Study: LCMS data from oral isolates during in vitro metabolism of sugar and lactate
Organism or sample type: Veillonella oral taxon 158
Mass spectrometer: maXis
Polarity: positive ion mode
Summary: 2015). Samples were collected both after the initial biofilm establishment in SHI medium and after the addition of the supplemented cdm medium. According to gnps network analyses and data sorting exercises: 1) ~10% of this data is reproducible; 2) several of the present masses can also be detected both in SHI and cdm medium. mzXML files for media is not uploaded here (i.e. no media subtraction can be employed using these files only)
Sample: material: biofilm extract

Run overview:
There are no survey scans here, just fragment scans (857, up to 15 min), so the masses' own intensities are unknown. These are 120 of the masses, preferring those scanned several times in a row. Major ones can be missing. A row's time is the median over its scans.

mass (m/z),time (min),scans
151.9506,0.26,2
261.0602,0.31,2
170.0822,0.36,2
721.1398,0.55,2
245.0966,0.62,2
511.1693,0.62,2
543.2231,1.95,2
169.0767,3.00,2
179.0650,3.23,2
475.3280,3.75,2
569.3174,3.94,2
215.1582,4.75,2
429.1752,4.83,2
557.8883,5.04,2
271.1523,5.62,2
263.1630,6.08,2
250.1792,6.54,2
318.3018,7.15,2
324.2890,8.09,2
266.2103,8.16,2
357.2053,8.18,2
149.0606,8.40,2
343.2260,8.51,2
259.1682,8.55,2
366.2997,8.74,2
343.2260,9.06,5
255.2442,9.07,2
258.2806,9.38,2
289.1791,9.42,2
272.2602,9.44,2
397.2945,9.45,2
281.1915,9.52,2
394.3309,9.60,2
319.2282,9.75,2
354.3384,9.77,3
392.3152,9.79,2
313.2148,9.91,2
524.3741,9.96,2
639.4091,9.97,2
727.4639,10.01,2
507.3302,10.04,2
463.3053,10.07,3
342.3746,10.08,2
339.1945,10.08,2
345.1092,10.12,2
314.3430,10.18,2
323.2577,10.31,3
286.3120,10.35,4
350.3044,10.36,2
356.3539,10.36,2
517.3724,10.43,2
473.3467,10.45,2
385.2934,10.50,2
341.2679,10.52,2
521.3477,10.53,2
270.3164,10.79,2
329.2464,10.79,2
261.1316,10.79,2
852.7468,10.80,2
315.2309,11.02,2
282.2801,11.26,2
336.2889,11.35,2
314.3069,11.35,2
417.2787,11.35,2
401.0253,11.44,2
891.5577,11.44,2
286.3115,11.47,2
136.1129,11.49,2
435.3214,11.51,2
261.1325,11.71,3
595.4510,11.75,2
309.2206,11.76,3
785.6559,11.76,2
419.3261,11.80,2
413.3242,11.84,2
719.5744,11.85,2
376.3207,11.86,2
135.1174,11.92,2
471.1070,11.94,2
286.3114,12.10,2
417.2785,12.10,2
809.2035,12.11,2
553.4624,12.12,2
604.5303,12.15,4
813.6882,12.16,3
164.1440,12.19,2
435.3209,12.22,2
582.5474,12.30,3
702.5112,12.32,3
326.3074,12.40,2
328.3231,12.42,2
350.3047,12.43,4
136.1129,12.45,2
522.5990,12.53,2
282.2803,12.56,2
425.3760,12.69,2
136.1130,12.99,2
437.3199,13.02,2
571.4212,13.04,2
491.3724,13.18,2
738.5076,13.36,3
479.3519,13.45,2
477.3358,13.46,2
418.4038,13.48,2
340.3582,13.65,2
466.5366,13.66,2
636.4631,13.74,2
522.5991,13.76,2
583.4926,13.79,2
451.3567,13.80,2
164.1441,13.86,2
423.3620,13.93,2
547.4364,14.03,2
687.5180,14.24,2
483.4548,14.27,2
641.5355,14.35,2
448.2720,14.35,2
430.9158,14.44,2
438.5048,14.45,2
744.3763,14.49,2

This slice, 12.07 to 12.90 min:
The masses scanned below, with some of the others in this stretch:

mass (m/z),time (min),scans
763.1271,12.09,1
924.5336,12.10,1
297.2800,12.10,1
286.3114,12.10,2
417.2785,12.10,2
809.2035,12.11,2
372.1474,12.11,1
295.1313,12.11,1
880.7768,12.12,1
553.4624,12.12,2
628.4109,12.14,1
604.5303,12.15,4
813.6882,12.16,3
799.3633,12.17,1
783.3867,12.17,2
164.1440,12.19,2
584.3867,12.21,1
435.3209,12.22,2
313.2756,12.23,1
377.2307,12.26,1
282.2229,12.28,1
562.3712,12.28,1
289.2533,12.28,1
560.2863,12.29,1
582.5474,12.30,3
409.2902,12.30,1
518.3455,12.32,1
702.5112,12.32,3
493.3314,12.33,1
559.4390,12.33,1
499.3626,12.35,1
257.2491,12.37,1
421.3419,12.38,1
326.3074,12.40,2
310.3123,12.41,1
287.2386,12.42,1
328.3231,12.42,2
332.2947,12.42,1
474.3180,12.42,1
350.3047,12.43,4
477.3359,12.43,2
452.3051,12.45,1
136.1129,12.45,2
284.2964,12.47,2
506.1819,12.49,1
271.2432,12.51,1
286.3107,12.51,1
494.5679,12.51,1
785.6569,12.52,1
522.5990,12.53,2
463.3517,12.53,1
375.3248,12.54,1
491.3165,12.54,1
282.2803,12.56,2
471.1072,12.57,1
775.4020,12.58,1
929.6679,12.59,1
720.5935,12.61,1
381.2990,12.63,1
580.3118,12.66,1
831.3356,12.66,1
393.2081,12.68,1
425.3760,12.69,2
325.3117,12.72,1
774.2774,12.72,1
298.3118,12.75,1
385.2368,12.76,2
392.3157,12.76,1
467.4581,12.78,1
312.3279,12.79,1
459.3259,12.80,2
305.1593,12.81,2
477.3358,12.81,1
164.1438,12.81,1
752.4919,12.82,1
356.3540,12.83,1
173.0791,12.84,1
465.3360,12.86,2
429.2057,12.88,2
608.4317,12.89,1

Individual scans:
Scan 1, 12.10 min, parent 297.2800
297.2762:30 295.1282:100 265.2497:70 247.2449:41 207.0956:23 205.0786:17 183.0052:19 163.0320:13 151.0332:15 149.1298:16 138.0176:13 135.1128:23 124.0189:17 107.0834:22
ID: Ion formula probably C19H37O2+. Some main peaks are unassigned, so the spectrum may be mixed.

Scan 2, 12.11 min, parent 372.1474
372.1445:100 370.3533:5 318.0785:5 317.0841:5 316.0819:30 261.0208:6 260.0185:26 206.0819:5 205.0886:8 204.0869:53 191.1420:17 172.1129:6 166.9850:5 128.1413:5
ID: Precursor loses C4H8 to 316.0819. Tentative formulas, best first: C20H22NO6+, score 0.60. If right, neutral C20H21NO6, [M+H]+. If C20H22NO6+: fragments: 316.0819 C16H14NO6+, 206.0819 C11H12NO3+, 204.0869 C8H14NO5+, 172.1129 C12H14N+. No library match.

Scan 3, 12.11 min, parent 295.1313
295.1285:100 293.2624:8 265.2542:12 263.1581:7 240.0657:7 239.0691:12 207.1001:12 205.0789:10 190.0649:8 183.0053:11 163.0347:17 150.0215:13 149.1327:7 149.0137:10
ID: Precursor loses C4H8 to 239.0691. Low-mass fragments fit 149.1327 C11H17+. No confident formula. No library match.

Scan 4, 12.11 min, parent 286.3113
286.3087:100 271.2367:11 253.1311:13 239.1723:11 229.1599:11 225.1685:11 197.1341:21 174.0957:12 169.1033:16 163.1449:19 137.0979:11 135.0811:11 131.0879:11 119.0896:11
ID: Ion formula probably C18H40NO+. A better scan would help confirm this. Some main peaks are unassigned, so the spectrum may be mixed.

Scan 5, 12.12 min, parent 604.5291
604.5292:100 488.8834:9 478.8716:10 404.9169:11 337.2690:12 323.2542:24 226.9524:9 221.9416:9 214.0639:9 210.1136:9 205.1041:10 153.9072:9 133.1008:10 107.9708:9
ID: The ion is C36H71NNaO4+. Another ion of the same compound would help confirm this.

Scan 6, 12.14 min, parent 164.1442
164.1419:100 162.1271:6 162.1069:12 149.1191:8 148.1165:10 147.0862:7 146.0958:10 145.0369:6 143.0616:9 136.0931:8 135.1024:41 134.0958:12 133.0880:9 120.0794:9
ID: C11H18N+; most likely C11H17N as [M+H]+. No structure assigned.

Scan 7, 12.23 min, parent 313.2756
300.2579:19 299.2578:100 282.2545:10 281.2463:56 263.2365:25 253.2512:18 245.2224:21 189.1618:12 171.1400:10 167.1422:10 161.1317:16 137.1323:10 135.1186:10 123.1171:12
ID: C19H37O3+; most likely C19H36O3 as [M+H]+. No structure assigned. Likely class: Fatty Acyls.
Structure candidates for C19H36O3 [M+H]+, most likely first: Methyl 10-oxooctadecanoate, CCCCCCCCC(=O)CCCCCCCCC(=O)OC (44%) | none of these (56%)
Fragment ions: 123.1171: C9H15+ | 137.1323: C10H17+ | 161.1317: C12H17+ | 167.1422: C11H19O+ | 253.2512: C17H33O+ (loss of C2H4O2) | 263.2365: C18H31O+ | 281.2463: C18H33O2+ (loss of CH4O) | 299.2578: C18H35O3+ (loss of CH2)

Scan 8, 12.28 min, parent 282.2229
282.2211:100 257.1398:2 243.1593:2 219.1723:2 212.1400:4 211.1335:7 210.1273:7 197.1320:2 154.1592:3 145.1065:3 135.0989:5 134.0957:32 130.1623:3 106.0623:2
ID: Tentatively DBDPA, CC(C)(C)c1ccc(Nc2ccc(C(C)(C)C)cc2)cc1 or a related isomer (C20H27N, [M+H]+). Likely class: Benzene and substituted derivatives.
Structure candidates for C20H27N [M+H]+, most likely first: DBDPA, CC(C)(C)c1ccc(Nc2ccc(C(C)(C)C)cc2)cc1 (43%) | N-phenyl-4-(2,4,4-trimethylpentan-2-yl)aniline, CC(C)(C)CC(C)(C)c1ccc(Nc2ccccc2)cc1 (22%) | none of these (35%)
Fragment ions: 134.0957: C9H12N+ | 154.1592: C10H20N+ | 197.1320: C15H17+ (loss of C5H11N) | 210.1273: C15H16N+ (loss of C5H12) | 282.2211: C20H28N+ (precursor)

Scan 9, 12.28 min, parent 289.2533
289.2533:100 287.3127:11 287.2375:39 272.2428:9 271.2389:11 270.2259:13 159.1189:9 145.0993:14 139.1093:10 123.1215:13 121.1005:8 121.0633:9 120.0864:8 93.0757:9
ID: The ion is C20H33O+.

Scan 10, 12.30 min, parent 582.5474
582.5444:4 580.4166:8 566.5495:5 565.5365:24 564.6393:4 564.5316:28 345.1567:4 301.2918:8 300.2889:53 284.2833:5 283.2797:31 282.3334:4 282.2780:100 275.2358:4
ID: The ion is C36H72NO4+.
Fragment ions: 275.2358: C19H31O+ | 282.2780: C18H36NO+ | 300.2889: C18H38NO2+ | 564.5316: C36H70NO3+ (loss of H2O) | 582.5444: C36H72NO4+ (precursor)

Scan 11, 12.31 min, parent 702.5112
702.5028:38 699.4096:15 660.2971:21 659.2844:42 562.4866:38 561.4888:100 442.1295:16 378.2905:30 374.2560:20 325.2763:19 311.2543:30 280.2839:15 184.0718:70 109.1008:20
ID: The ion is C38H73NO8P+. Likely class: Glycerophospholipids.
Fragment ions: 109.1008: C8H13+ | 184.0718: C5H15NO4P+ | 311.2543: C19H35O3+ | 561.4888: C36H65O4+ | 702.5028: C38H73NO8P+ (precursor)

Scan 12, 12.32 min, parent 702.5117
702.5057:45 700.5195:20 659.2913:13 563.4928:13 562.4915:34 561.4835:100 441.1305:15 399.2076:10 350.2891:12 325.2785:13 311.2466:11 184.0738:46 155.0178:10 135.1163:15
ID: Ion formula probably C38H73NO8P+.
Fragment ions: 135.1163: C10H15+ | 350.2891: C18H40NO5+ | 561.4835: C36H65O4+ | 562.4915: C32H69NO4P+ | 702.5057: C38H73NO8P+ (precursor)

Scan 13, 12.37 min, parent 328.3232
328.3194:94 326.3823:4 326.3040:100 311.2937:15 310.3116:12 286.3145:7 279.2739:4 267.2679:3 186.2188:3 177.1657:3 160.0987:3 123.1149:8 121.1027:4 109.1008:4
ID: The ion is C20H42NO2+.

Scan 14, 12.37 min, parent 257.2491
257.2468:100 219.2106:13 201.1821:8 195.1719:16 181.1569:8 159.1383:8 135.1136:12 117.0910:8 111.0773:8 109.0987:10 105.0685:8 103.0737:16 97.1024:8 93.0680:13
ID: The ion is C16H33O2+.

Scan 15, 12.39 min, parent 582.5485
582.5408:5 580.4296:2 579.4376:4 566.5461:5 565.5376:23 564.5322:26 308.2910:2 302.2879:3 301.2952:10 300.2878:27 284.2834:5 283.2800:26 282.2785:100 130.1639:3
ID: C36H72NO4+; most likely C36H71NO4 as [M+H]+. No structure assigned.
Fragment ions: 282.2785: C18H36NO+ | 300.2878: C18H38NO2+ | 564.5322: C36H70NO3+ (loss of H2O) | 582.5408: C36H72NO4+ (precursor)

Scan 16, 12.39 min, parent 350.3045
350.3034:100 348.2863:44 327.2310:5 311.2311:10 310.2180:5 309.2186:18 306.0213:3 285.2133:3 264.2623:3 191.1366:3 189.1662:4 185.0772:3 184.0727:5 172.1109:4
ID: Ion formula probably C22H40NO2+. A better scan would help confirm this.

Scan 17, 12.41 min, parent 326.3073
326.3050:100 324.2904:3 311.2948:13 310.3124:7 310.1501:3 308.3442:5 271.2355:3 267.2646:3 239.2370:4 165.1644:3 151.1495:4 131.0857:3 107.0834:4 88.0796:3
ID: Ion formula probably C20H40NO2+.

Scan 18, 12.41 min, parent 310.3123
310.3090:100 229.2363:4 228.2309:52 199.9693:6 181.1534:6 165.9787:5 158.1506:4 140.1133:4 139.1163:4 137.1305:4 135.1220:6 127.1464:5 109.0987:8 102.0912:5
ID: C20H40NO+; most likely C20H39NO as [M+H]+. No structure assigned.
Fragment ions: 102.0912: C5H12NO+ | 127.1464: C9H19+ | 137.1305: C10H17+ | 228.2309: C14H30NO+ (loss of C6H10) | 310.3090: C20H40NO+ (precursor)

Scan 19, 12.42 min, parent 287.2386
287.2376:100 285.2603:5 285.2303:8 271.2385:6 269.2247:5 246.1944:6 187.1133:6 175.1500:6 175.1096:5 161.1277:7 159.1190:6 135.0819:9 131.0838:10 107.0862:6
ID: The ion is C20H31O+.

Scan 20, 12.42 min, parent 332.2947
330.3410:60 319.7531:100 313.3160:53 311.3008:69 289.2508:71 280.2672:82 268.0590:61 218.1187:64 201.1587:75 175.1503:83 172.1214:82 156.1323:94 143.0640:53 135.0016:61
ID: Comes out with scan 18, and the two masses fit one molecule, C20H39NO, as [M+H]+ there and [M+Na]+ here. That would make the ion C20H39NNaO+.

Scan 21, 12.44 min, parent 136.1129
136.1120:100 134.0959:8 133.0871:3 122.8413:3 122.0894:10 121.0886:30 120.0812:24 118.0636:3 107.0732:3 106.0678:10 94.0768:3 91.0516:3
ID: The ion is C9H14N+. Likely class: Pyridines and derivatives.
Fragment ions: 120.0812: C8H10N+ (loss of CH4) | 136.1120: C9H14N+ (precursor)

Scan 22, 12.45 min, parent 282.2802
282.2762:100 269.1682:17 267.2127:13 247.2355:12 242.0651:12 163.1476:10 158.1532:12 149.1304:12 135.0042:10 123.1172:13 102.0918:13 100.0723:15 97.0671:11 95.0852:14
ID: Ion formula probably C18H36NO+.

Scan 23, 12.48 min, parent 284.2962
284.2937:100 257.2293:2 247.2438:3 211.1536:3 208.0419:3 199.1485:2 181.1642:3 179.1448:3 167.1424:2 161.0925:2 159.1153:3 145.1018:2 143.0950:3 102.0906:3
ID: Ion formula probably C18H38NO+. A better scan would help confirm this.

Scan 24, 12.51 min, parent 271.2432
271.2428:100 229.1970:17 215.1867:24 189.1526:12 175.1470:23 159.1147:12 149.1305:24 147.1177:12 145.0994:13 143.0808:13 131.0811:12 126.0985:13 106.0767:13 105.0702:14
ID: Ion formula probably C20H31+.

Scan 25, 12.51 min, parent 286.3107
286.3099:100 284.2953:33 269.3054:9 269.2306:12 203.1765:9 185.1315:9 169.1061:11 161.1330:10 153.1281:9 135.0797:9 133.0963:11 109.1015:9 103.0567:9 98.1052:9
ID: Ion formula probably C18H40NO+. A better scan would help confirm this.

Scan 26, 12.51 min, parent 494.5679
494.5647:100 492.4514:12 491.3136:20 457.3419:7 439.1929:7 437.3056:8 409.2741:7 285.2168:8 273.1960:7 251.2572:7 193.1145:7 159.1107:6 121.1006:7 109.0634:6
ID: Ion formula probably C34H72N+. A better scan would help confirm this.

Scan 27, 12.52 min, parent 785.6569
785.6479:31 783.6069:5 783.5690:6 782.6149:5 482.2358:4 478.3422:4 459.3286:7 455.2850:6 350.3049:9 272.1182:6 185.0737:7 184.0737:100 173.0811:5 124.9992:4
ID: Likely the lipid SM 40:2;O2 (C45H89N2O6P, [M+H]+).
Fragment ions: 350.3049: C22H40NO2+ | 459.3286: C24H48N2O4P+ | 785.6479: C45H90N2O6P+ (precursor)

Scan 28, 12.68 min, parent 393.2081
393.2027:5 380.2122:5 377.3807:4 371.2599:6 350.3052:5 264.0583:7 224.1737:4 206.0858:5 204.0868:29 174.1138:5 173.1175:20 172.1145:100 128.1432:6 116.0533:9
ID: C18H37N2OS3+; most likely C18H36N2OS3 as [M+H]+. No structure assigned.
Structure candidates for C18H36N2OS3 [M+H]+, most likely first: CCCCN(CCCC)C(=O)SSC(=S)N(CCCC)CCCC (in silico) (19%) | none of these (81%)
Fragment ions: 116.0533: C5H10NS+ | 128.1432: C8H18N+ | 172.1145: C9H18NS+ | 204.0868: C9H18NS2+ | 393.2027: C18H37N2OS3+ (precursor)

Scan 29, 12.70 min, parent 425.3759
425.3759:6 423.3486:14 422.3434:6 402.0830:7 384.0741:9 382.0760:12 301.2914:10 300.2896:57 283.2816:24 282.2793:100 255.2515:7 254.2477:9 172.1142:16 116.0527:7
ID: C25H49N2O3+; most likely C25H48N2O3 as [M+H]+. No structure assigned. A better scan would help confirm this.
Structure candidates for C25H48N2O3 [M+H]+, most likely first: O=C(O)CCCCCCCCCCCCCCCCCNC(=O)NC1CCCCC1 (in silico) (9%) | ethyl 16-(cyclohexylcarbamoylamino)hexadecanoate, CCOC(=O)CCCCCCCCCCCCCCCNC(=O)NC1CCCCC1 (5%) | none of these (86%)
Fragment ions: 254.2477: C16H32NO+ | 282.2793: C18H36NO+ | 300.2896: C18H38NO2+ | 425.3759: C25H49N2O3+ (precursor)

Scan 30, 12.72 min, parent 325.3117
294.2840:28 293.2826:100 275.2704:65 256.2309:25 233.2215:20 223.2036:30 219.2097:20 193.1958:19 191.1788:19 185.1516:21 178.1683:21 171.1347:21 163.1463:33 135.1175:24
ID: Likely the lipid FA 20:1 methyl ester (C21H40O2, [M+H]+).
Fragment ions: 135.1175: C10H15+ | 163.1463: C12H19+ | 185.1516: C11H21O2+ | 193.1958: C14H25+ | 223.2036: C15H27O+ | 275.2704: C20H35+ | 293.2826: C20H37O+ (loss of CH4O)

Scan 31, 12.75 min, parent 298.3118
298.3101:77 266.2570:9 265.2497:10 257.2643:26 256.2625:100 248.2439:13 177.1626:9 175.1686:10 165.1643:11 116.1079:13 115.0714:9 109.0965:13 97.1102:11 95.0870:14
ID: C19H40NO+; most likely C19H39NO as [M+H]+. No structure assigned.
Fragment ions: 95.0870: C7H11+ | 116.1079: C6H14NO+ | 256.2625: C16H34NO+ (loss of C3H6) | 298.3101: C19H40NO+ (precursor)

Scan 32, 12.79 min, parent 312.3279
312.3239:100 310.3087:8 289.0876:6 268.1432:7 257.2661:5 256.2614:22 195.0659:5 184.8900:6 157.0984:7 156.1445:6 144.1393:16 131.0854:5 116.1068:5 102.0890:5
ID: C20H42NO+; most likely C20H41NO as [M+H]+. No structure assigned.

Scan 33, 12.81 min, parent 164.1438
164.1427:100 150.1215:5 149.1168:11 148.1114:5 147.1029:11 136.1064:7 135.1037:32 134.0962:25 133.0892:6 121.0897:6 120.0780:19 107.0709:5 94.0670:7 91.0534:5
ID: C11H18N+; most likely C11H17N as [M+H]+. No structure assigned.

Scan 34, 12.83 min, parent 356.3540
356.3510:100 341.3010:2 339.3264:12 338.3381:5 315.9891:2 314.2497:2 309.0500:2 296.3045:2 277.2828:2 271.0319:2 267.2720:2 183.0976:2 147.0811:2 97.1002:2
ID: The ion is C22H46NO2+.

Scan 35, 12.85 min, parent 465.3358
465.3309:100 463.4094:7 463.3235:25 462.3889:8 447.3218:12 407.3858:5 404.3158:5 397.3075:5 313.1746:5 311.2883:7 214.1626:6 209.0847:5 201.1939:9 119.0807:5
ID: Precursor loses H2O to 447.3218. No confident formula. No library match.

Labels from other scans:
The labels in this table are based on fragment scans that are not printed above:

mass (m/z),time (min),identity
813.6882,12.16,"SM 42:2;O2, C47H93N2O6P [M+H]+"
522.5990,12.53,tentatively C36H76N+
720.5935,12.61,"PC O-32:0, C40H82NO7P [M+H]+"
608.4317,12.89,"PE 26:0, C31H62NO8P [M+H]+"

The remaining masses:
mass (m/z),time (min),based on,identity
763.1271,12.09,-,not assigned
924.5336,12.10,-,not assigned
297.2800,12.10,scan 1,tentatively C19H37O2+ (the spectrum may be mixed)
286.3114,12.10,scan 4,tentatively C18H40NO+ (the spectrum may be mixed)
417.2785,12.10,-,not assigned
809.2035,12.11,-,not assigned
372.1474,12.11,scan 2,not assigned
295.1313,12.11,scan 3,not assigned
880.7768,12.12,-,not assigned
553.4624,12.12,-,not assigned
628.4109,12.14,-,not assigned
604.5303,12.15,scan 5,probably C36H71NNaO4+
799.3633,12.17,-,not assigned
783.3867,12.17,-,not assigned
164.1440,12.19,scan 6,probably C11H17N [M+H]+
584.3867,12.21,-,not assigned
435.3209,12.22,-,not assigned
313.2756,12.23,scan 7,probably C19H36O3 [M+H]+
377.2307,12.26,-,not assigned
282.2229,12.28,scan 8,"tentatively DBDPA or an isomer, C20H27N [M+H]+, usually a lab contaminant"
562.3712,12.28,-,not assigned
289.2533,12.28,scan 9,probably C20H33O+
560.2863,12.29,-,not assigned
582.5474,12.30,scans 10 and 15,probably C36H71NO4 [M+H]+
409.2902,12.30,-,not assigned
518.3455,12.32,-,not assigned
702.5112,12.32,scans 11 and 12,C38H73NO8P+
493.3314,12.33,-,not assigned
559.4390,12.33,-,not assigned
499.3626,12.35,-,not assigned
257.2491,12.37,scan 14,probably C16H33O2+
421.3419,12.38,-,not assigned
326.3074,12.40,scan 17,tentatively C20H40NO2+
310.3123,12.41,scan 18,probably C20H39NO [M+H]+
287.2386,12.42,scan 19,probably C20H31O+
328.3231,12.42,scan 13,probably C20H42NO2+
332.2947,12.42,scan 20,tentatively C20H39NNaO+
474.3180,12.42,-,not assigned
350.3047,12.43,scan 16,tentatively C22H40NO2+
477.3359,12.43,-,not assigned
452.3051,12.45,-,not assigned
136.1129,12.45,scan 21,C9H14N+
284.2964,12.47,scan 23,tentatively C18H38NO+
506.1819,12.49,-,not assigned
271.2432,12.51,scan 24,tentatively C20H31+
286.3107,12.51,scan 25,tentatively C18H40NO+
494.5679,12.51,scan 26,tentatively C34H72N+
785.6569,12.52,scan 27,"likely SM 40:2;O2, C45H89N2O6P [M+H]+"
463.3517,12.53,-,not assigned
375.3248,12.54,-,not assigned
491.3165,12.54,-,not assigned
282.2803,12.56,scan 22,tentatively C18H36NO+
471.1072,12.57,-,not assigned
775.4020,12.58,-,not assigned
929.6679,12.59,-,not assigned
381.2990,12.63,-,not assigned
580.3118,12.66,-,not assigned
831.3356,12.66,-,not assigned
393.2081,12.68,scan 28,probably C18H36N2OS3 [M+H]+
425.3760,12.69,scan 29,probably C25H48N2O3 [M+H]+
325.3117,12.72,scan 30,"likely FA 20:1 methyl ester, C21H40O2 [M+H]+"
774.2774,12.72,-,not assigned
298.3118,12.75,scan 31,probably C19H39NO [M+H]+
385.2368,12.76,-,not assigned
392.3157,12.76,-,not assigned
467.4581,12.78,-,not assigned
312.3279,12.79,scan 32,probably C20H41NO [M+H]+
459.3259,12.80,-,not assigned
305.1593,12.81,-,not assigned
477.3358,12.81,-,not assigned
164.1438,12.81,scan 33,probably C11H17N [M+H]+
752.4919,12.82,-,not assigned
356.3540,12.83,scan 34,probably C22H46NO2+
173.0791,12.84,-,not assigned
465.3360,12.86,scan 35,not assigned
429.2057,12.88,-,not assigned